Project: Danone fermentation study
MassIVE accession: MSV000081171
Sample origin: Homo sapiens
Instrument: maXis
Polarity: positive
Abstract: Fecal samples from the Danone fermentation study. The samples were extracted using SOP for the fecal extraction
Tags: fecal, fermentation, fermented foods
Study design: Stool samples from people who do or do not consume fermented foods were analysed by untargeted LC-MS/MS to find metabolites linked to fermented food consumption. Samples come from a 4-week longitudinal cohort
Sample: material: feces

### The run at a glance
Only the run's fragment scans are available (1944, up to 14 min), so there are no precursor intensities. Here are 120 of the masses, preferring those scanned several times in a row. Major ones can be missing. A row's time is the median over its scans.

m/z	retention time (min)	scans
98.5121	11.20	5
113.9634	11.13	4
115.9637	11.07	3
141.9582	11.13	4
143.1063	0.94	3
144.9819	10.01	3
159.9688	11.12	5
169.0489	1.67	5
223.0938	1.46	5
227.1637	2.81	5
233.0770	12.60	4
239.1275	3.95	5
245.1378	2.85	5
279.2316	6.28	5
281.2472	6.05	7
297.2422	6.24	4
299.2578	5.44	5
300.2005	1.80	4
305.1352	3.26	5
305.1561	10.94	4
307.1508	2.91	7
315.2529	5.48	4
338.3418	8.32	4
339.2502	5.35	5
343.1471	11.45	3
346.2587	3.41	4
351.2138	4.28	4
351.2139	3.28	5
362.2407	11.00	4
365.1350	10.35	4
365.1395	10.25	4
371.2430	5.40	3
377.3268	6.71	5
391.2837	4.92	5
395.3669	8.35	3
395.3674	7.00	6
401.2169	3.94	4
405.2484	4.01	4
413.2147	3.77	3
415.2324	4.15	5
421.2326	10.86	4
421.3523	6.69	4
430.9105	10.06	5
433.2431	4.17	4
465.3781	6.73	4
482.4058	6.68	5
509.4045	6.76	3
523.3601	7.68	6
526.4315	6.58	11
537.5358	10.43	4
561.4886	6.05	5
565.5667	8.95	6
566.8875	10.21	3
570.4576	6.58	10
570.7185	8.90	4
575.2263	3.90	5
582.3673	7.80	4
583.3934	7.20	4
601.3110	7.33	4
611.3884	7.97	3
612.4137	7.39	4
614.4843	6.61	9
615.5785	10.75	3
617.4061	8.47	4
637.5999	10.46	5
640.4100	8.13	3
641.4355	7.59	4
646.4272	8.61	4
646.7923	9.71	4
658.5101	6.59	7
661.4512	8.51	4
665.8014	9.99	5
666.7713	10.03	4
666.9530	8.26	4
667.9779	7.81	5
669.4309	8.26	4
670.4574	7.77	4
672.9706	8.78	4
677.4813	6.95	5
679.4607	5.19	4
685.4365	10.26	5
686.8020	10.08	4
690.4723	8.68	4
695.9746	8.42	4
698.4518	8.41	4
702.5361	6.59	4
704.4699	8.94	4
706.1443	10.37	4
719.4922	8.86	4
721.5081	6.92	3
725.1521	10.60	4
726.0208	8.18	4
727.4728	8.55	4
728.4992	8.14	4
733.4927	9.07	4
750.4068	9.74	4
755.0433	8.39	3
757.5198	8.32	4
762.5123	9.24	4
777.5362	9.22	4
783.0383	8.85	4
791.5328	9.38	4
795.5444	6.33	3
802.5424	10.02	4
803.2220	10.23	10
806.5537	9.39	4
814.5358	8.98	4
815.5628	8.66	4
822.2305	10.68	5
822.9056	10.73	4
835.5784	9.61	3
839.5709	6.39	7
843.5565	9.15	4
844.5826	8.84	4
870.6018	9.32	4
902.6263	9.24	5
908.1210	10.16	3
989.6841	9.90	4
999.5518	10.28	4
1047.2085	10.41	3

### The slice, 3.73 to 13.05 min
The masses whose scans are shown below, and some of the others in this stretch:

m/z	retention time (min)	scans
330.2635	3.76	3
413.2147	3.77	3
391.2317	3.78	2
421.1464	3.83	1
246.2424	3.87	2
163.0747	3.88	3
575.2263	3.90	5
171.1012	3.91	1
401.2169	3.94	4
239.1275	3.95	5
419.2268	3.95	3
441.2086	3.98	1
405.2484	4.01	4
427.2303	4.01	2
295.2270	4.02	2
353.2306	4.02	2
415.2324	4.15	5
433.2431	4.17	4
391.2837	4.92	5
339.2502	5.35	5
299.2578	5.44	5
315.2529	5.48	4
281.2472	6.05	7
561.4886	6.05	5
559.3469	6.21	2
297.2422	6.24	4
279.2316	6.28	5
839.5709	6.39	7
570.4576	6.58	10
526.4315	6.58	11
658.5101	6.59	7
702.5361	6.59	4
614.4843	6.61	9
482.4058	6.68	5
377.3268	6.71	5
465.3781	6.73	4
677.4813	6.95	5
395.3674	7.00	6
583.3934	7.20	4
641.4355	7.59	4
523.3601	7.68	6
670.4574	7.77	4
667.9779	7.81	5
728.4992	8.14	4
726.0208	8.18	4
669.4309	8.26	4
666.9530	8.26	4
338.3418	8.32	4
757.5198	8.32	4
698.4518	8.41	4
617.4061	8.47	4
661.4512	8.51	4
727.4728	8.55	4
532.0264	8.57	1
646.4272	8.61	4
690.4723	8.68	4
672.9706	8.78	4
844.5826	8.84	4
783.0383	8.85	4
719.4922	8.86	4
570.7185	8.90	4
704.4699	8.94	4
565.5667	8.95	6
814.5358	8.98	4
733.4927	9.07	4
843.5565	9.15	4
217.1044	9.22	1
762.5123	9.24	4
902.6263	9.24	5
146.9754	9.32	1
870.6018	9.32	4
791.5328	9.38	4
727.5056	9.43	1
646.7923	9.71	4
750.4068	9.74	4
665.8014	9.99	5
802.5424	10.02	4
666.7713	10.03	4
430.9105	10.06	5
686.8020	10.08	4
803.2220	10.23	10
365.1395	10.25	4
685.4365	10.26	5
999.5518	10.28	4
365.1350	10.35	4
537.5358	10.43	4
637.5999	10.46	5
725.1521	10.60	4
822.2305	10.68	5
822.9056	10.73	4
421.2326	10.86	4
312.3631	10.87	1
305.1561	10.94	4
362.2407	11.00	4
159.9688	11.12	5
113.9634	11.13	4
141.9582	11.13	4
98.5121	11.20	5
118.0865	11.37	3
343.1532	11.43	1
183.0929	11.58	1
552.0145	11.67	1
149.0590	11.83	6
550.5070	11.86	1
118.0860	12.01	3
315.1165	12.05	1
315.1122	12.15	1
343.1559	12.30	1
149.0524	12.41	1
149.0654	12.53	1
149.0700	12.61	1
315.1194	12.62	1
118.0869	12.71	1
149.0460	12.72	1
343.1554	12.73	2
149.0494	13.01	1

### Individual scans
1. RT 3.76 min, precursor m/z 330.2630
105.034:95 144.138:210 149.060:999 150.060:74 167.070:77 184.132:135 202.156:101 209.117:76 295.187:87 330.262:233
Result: Tentative composition C18H36NO4+.
Peak formulas, by exact mass:
  105.034 C7H5O+
  144.138 C8H18NO+
  149.060 C9H9O2+
  167.070 C9H11O3+
  330.262 C18H36NO4+ precursor

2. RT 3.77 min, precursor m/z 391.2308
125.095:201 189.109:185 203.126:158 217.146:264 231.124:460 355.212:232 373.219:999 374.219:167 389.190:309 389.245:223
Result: Tentative composition C20H33F2O5+. This scan alone may not settle the call.

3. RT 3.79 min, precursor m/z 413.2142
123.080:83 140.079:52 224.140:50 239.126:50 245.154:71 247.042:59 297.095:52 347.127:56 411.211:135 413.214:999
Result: Tentative composition C19H34NaO8+. This ion alone may not settle the call.

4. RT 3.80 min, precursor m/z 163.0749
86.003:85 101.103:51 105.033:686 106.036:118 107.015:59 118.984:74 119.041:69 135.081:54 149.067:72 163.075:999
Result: C10H11O2+; most likely C10H10O2 as [M+H]+. No structure assigned.
Peak formulas, by exact mass:
  105.033 C7H5O+ (loss of C3H6O)
  135.081 C9H11O+ (loss of CO)
  163.075 C10H11O2+ precursor
Possible structures for C10H10O2 [M+H]+ (probability):
  1-(7-methoxycyclohepta-1,3,4,6-tetraen-1-yl)ethanone, COC1=CC=C=CC=C1C(C)=O 0.27
  3-methyl-2,4-benzodioxepine, CC1OC=c2ccccc2=CO1 0.13
  Benzoylacetone, CC(=O)CC(=O)c1ccccc1 0.11
  Allyl benzoate, C=CCOC(=O)c1ccccc1 0.11
  not listed 0.38

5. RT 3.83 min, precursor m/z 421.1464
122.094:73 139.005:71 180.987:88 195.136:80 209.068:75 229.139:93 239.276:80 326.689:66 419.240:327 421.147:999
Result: Ion formula C19H26NaO9+; adduct and structure open. This ion alone may not settle the call.

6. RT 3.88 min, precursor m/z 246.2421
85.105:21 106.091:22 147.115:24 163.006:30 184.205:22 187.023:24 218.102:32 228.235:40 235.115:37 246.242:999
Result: Tentative composition C14H32NO2+.

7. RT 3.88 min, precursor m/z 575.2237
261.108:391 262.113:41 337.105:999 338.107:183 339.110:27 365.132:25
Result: Tentative composition C31H36NaO9+.
Peak formulas, by exact mass:
  261.108 C13H18NaO4+

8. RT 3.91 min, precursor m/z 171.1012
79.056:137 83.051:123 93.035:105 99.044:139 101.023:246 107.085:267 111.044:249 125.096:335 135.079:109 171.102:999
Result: Ion formula C9H15O3+; adduct and structure open. This scan alone may not settle the call.
Peak formulas, by exact mass:
  99.044 C5H7O2+ (loss of C4H8O)
  101.023 C4H5O3+ (loss of C5H10)
  107.085 C8H11+ (loss of CH2O2 + H2O)
  111.044 C6H7O2+ (loss of C3H8O)
  125.096 C8H13O+ (loss of CH2O2)
  171.102 C9H15O3+ precursor
Possible structures for C9H14O3 [M+H]+ (probability):
  5-methyl-3-(2-oxobutyl)-dihydrofuran-2-one, CCC(=O)CC1CC(C)OC1=O 0.13
  3-hydroxy-4-methyl-2-propan-2-yl-2,3-dihydropyran-6-one, CC1=CC(=O)OC(C(C)C)C1O 0.05
  CC(=O)C1CC(C(=O)O)C1(C)C 0.03
  not listed 0.79

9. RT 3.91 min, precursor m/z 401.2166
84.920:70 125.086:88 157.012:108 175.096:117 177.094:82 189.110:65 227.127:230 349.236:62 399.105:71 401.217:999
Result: Tentative composition C20H33O8+.

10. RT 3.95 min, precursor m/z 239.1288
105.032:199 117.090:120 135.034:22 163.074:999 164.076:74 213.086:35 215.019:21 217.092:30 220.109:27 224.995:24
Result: C13H19O4+; most likely C13H18O4 as [M+H]+. No structure assigned. This scan alone may not settle the call.
Peak formulas, by exact mass:
  117.090 C6H13O2+
  163.074 C10H11O2+ (loss of C3H8O2)

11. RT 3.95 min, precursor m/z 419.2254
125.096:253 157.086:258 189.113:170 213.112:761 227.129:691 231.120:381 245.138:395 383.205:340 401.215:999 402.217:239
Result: Tentative composition C20H35O9+.
Peak formulas, by exact mass:
  125.096 C8H13O+
  157.086 C8H13O3+
  213.112 C11H17O4+
  245.138 C12H21O5+
  383.205 C20H31O7+ (loss of 2 H2O)
  401.215 C20H33O8+ (loss of H2O)

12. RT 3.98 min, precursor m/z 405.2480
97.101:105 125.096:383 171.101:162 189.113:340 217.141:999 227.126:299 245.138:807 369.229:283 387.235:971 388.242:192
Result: Ion formula C20H37O8+; adduct and structure open.
Peak formulas, by exact mass:
  97.101 C7H13+
  125.096 C8H13O+
  171.101 C9H15O3+
  189.113 C9H17O4+
  227.126 C12H19O4+
  245.138 C12H21O5+
  387.235 C20H35O7+ (loss of H2O)

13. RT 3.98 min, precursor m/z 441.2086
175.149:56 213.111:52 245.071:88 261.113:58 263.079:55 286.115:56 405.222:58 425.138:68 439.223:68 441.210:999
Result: Tentative composition C20H34NaO9+. This ion alone may not settle the call.

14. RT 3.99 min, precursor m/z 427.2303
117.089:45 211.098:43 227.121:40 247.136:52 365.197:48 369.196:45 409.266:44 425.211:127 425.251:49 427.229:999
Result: Ion formula C20H36NaO8+; adduct and structure open. This ion alone may not settle the call.

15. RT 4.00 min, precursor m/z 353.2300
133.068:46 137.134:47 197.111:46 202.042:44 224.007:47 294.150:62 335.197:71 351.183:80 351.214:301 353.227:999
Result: Unknown.

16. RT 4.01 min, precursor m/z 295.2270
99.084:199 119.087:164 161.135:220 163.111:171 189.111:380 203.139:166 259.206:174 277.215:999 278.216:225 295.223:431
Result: Ion formula C18H31O3+; adduct and structure open.

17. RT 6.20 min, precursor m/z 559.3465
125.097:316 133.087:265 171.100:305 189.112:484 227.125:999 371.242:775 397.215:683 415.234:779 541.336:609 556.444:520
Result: Precursor loses H2O to 541.336.

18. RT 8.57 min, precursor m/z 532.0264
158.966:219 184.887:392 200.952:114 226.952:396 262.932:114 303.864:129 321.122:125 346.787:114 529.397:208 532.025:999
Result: Likely inorganic or metal-containing ion.

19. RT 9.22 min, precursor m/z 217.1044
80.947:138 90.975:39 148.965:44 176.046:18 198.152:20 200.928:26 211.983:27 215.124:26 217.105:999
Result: Likely inorganic or metal-containing ion. This scan alone may not settle the call.

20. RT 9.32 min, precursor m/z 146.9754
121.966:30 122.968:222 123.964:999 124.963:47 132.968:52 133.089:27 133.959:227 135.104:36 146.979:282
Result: Likely inorganic or metal-containing ion.

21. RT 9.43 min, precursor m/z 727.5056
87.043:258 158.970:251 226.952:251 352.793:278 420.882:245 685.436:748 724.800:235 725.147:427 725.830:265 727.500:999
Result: By mass alone: 87.043 C4H7O2+.

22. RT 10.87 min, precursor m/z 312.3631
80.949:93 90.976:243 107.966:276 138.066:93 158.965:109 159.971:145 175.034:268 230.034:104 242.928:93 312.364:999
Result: Unknown.

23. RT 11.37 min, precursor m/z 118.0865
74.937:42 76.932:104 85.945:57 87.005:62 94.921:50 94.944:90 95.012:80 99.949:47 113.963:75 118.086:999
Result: Tentative composition C5H12NO2+. This scan alone may not settle the call.

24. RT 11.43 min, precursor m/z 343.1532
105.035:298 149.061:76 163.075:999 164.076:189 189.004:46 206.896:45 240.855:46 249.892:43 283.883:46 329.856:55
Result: Tentatively Di(propylene glycol) dibenzoate, CC(COCC(C)OC(=O)c1ccccc1)OC(=O)c1ccccc1 or a related isomer (C20H22O5, [M+H]+). This scan alone may not settle the call.
Peak formulas, by exact mass:
  163.075 C10H11O2+
Possible structures for C20H22O5 [M+H]+ (probability):
  Di(propylene glycol) dibenzoate, CC(COCC(C)OC(=O)c1ccccc1)OC(=O)c1ccccc1 0.39
  2-(2-benzoyloxypropoxy)propyl benzoate, CC(COC(=O)c1ccccc1)OCC(C)OC(=O)c1ccccc1 0.20
  3-(3-benzoyloxypropoxy)propyl benzoate, O=C(OCCCOCCCOC(=O)c1ccccc1)c1ccccc1 0.09
  not listed 0.32

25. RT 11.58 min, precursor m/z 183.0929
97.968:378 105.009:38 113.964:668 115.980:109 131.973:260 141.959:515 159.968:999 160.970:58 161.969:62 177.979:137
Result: Likely inorganic or metal-containing ion.

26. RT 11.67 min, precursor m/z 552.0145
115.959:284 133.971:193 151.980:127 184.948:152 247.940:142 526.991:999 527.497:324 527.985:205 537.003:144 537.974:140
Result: Likely inorganic or metal-containing ion.

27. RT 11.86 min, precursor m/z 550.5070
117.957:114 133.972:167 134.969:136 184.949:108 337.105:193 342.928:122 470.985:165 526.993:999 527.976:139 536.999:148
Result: Likely inorganic or metal-containing ion.

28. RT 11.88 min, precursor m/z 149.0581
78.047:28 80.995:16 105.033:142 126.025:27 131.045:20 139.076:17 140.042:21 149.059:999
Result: Precursor loses C5H8 to 80.995.

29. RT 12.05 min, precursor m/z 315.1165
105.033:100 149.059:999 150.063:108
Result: Formula candidates: C11H20N2NaO7+, score 0.24.

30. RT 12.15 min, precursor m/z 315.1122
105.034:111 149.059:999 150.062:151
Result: Formula candidates: C20H15N2O2+, score 0.30.

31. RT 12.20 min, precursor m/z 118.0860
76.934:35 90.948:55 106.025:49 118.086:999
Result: Ion formula C5H12NO2+; adduct and structure open.

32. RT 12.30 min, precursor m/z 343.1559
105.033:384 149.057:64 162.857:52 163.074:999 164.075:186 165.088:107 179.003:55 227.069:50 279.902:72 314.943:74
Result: Tentative composition C20H23O5+. This scan alone may not settle the call. Some main peaks are unassigned, so the spectrum may be mixed.

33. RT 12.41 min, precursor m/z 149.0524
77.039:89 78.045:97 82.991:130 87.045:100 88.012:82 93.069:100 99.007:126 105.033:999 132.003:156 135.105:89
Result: By mass alone: 87.045 C4H7O2+.

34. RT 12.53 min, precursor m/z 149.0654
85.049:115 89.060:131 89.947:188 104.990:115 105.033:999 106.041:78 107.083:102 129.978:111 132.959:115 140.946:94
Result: Precursor loses CH2O2 + H2O to 85.049. By mass alone: 89.060 C4H9O2+.

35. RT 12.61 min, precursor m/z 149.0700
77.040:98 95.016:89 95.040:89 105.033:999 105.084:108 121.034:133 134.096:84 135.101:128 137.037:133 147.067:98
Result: Ion formula C8H9N2O+; adduct and structure open. This scan alone may not settle the call.
Peak formulas, by exact mass:
  105.033 C7H5O+ (loss of CH4N2)

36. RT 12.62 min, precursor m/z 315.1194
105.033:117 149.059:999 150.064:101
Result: Not annotated.

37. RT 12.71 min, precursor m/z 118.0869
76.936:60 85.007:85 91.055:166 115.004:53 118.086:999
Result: Tentative composition C5H12NO2+. This scan alone may not settle the call.

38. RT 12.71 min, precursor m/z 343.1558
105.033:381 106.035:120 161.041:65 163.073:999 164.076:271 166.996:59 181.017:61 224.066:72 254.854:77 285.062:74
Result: Ion formula C20H23O5+; adduct and structure open. This scan alone may not settle the call. Some main peaks are unassigned, so the spectrum may be mixed.

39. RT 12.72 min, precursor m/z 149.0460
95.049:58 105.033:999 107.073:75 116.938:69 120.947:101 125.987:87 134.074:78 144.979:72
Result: Tentative composition C6H5N4O+. This scan alone may not settle the call.

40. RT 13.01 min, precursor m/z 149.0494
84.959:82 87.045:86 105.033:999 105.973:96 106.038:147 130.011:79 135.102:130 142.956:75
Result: By mass alone: 87.045 C4H7O2+.

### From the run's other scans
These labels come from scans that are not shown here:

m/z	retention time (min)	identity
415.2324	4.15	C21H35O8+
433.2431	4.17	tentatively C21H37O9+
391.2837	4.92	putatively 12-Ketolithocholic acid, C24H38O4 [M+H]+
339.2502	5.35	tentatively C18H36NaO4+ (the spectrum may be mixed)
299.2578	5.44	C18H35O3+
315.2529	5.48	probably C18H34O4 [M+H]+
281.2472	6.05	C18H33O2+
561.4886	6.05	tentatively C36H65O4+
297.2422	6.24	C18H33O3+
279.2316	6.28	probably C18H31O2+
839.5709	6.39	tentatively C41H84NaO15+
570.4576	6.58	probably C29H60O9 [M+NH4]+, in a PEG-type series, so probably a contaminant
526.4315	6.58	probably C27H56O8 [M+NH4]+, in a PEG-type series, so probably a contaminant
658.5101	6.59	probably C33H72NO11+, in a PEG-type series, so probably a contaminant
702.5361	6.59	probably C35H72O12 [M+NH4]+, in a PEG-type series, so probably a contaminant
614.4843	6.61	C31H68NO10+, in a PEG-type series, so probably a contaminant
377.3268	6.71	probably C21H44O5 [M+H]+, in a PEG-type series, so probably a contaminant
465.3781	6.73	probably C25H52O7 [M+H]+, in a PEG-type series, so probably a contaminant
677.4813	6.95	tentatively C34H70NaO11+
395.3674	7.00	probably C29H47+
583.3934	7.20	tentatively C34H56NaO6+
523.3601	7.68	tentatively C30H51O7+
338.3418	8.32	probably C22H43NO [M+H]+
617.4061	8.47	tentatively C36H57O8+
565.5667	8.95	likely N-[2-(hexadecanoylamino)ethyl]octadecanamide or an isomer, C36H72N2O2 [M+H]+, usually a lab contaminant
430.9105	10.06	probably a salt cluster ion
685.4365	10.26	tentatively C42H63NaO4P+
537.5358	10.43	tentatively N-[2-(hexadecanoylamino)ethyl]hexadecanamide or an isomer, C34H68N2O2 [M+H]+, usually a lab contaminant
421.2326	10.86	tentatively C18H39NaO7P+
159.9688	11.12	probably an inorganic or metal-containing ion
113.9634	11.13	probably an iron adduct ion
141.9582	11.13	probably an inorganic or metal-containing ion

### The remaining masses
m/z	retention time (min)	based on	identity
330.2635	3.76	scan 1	tentatively C18H36NO4+
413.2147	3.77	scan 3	tentatively C19H34NaO8+
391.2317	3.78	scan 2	tentatively C20H33F2O5+
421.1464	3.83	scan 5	probably C19H26NaO9+
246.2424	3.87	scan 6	tentatively C14H32NO2+
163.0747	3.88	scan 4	probably C10H10O2 [M+H]+
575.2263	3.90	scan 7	tentatively C31H36NaO9+
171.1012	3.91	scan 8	probably C9H15O3+
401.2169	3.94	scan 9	tentatively C20H33O8+
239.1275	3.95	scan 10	probably C13H18O4 [M+H]+
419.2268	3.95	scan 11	tentatively C20H35O9+
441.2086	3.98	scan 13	tentatively C20H34NaO9+
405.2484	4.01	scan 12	C20H37O8+
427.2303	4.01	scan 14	probably C20H36NaO8+
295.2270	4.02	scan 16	probably C18H31O3+
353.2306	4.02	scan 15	not assigned
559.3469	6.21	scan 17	not assigned
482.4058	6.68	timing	probably [M+NH4]+ of the molecule that gives 465.3781 (C25H52O7), in a PEG-type series, so probably a contaminant
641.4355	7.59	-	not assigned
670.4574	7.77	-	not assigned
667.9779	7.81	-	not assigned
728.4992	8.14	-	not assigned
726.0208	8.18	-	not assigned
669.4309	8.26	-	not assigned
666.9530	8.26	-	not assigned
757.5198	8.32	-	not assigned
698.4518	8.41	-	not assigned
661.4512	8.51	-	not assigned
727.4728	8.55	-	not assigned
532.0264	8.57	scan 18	probably an inorganic or metal-containing ion
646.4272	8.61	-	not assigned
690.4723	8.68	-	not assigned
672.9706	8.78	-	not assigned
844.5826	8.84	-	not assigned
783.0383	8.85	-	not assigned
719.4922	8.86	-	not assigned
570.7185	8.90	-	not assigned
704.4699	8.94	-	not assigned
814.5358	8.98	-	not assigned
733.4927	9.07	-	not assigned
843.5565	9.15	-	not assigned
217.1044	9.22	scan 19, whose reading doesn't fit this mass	not assigned
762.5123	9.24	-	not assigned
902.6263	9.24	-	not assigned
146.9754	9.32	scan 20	probably an inorganic or metal-containing ion
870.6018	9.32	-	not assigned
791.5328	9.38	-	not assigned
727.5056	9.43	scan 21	not assigned
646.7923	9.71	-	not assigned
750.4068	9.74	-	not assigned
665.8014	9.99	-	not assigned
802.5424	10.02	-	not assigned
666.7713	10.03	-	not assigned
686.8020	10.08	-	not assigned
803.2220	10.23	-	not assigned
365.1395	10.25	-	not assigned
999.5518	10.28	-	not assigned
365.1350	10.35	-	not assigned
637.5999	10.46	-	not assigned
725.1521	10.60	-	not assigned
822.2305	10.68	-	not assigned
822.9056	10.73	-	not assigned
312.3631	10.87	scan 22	not assigned
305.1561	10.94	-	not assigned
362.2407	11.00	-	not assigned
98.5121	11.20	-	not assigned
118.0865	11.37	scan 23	tentatively C5H12NO2+
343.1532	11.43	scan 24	tentatively Di(propylene glycol) dibenzoate or an isomer, C20H22O5 [M+H]+, usually a lab contaminant
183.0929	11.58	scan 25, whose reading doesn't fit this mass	not assigned
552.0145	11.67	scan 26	probably an inorganic or metal-containing ion
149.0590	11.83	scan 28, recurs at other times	not assigned (perhaps background, or a peak's tail)
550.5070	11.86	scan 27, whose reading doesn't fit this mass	not assigned
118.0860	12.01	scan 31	probably C5H12NO2+
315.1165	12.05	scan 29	not assigned
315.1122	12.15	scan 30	not assigned
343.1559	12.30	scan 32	tentatively C20H23O5+ (the spectrum may be mixed)
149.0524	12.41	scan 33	not assigned
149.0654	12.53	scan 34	not assigned
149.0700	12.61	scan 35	probably C8H9N2O+
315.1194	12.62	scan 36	not assigned
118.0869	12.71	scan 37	tentatively C5H12NO2+
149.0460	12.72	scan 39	tentatively C6H5N4O+
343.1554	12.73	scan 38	probably C20H23O5+ (the spectrum may be mixed)
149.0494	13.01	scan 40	not assigned

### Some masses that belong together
- At 6.73 min, 2 masses probably come from one molecule, C25H52O7, in a PEG-type series, so probably a contaminant: 465.3781 [M+H]+ and 482.4058 [M+NH4]+.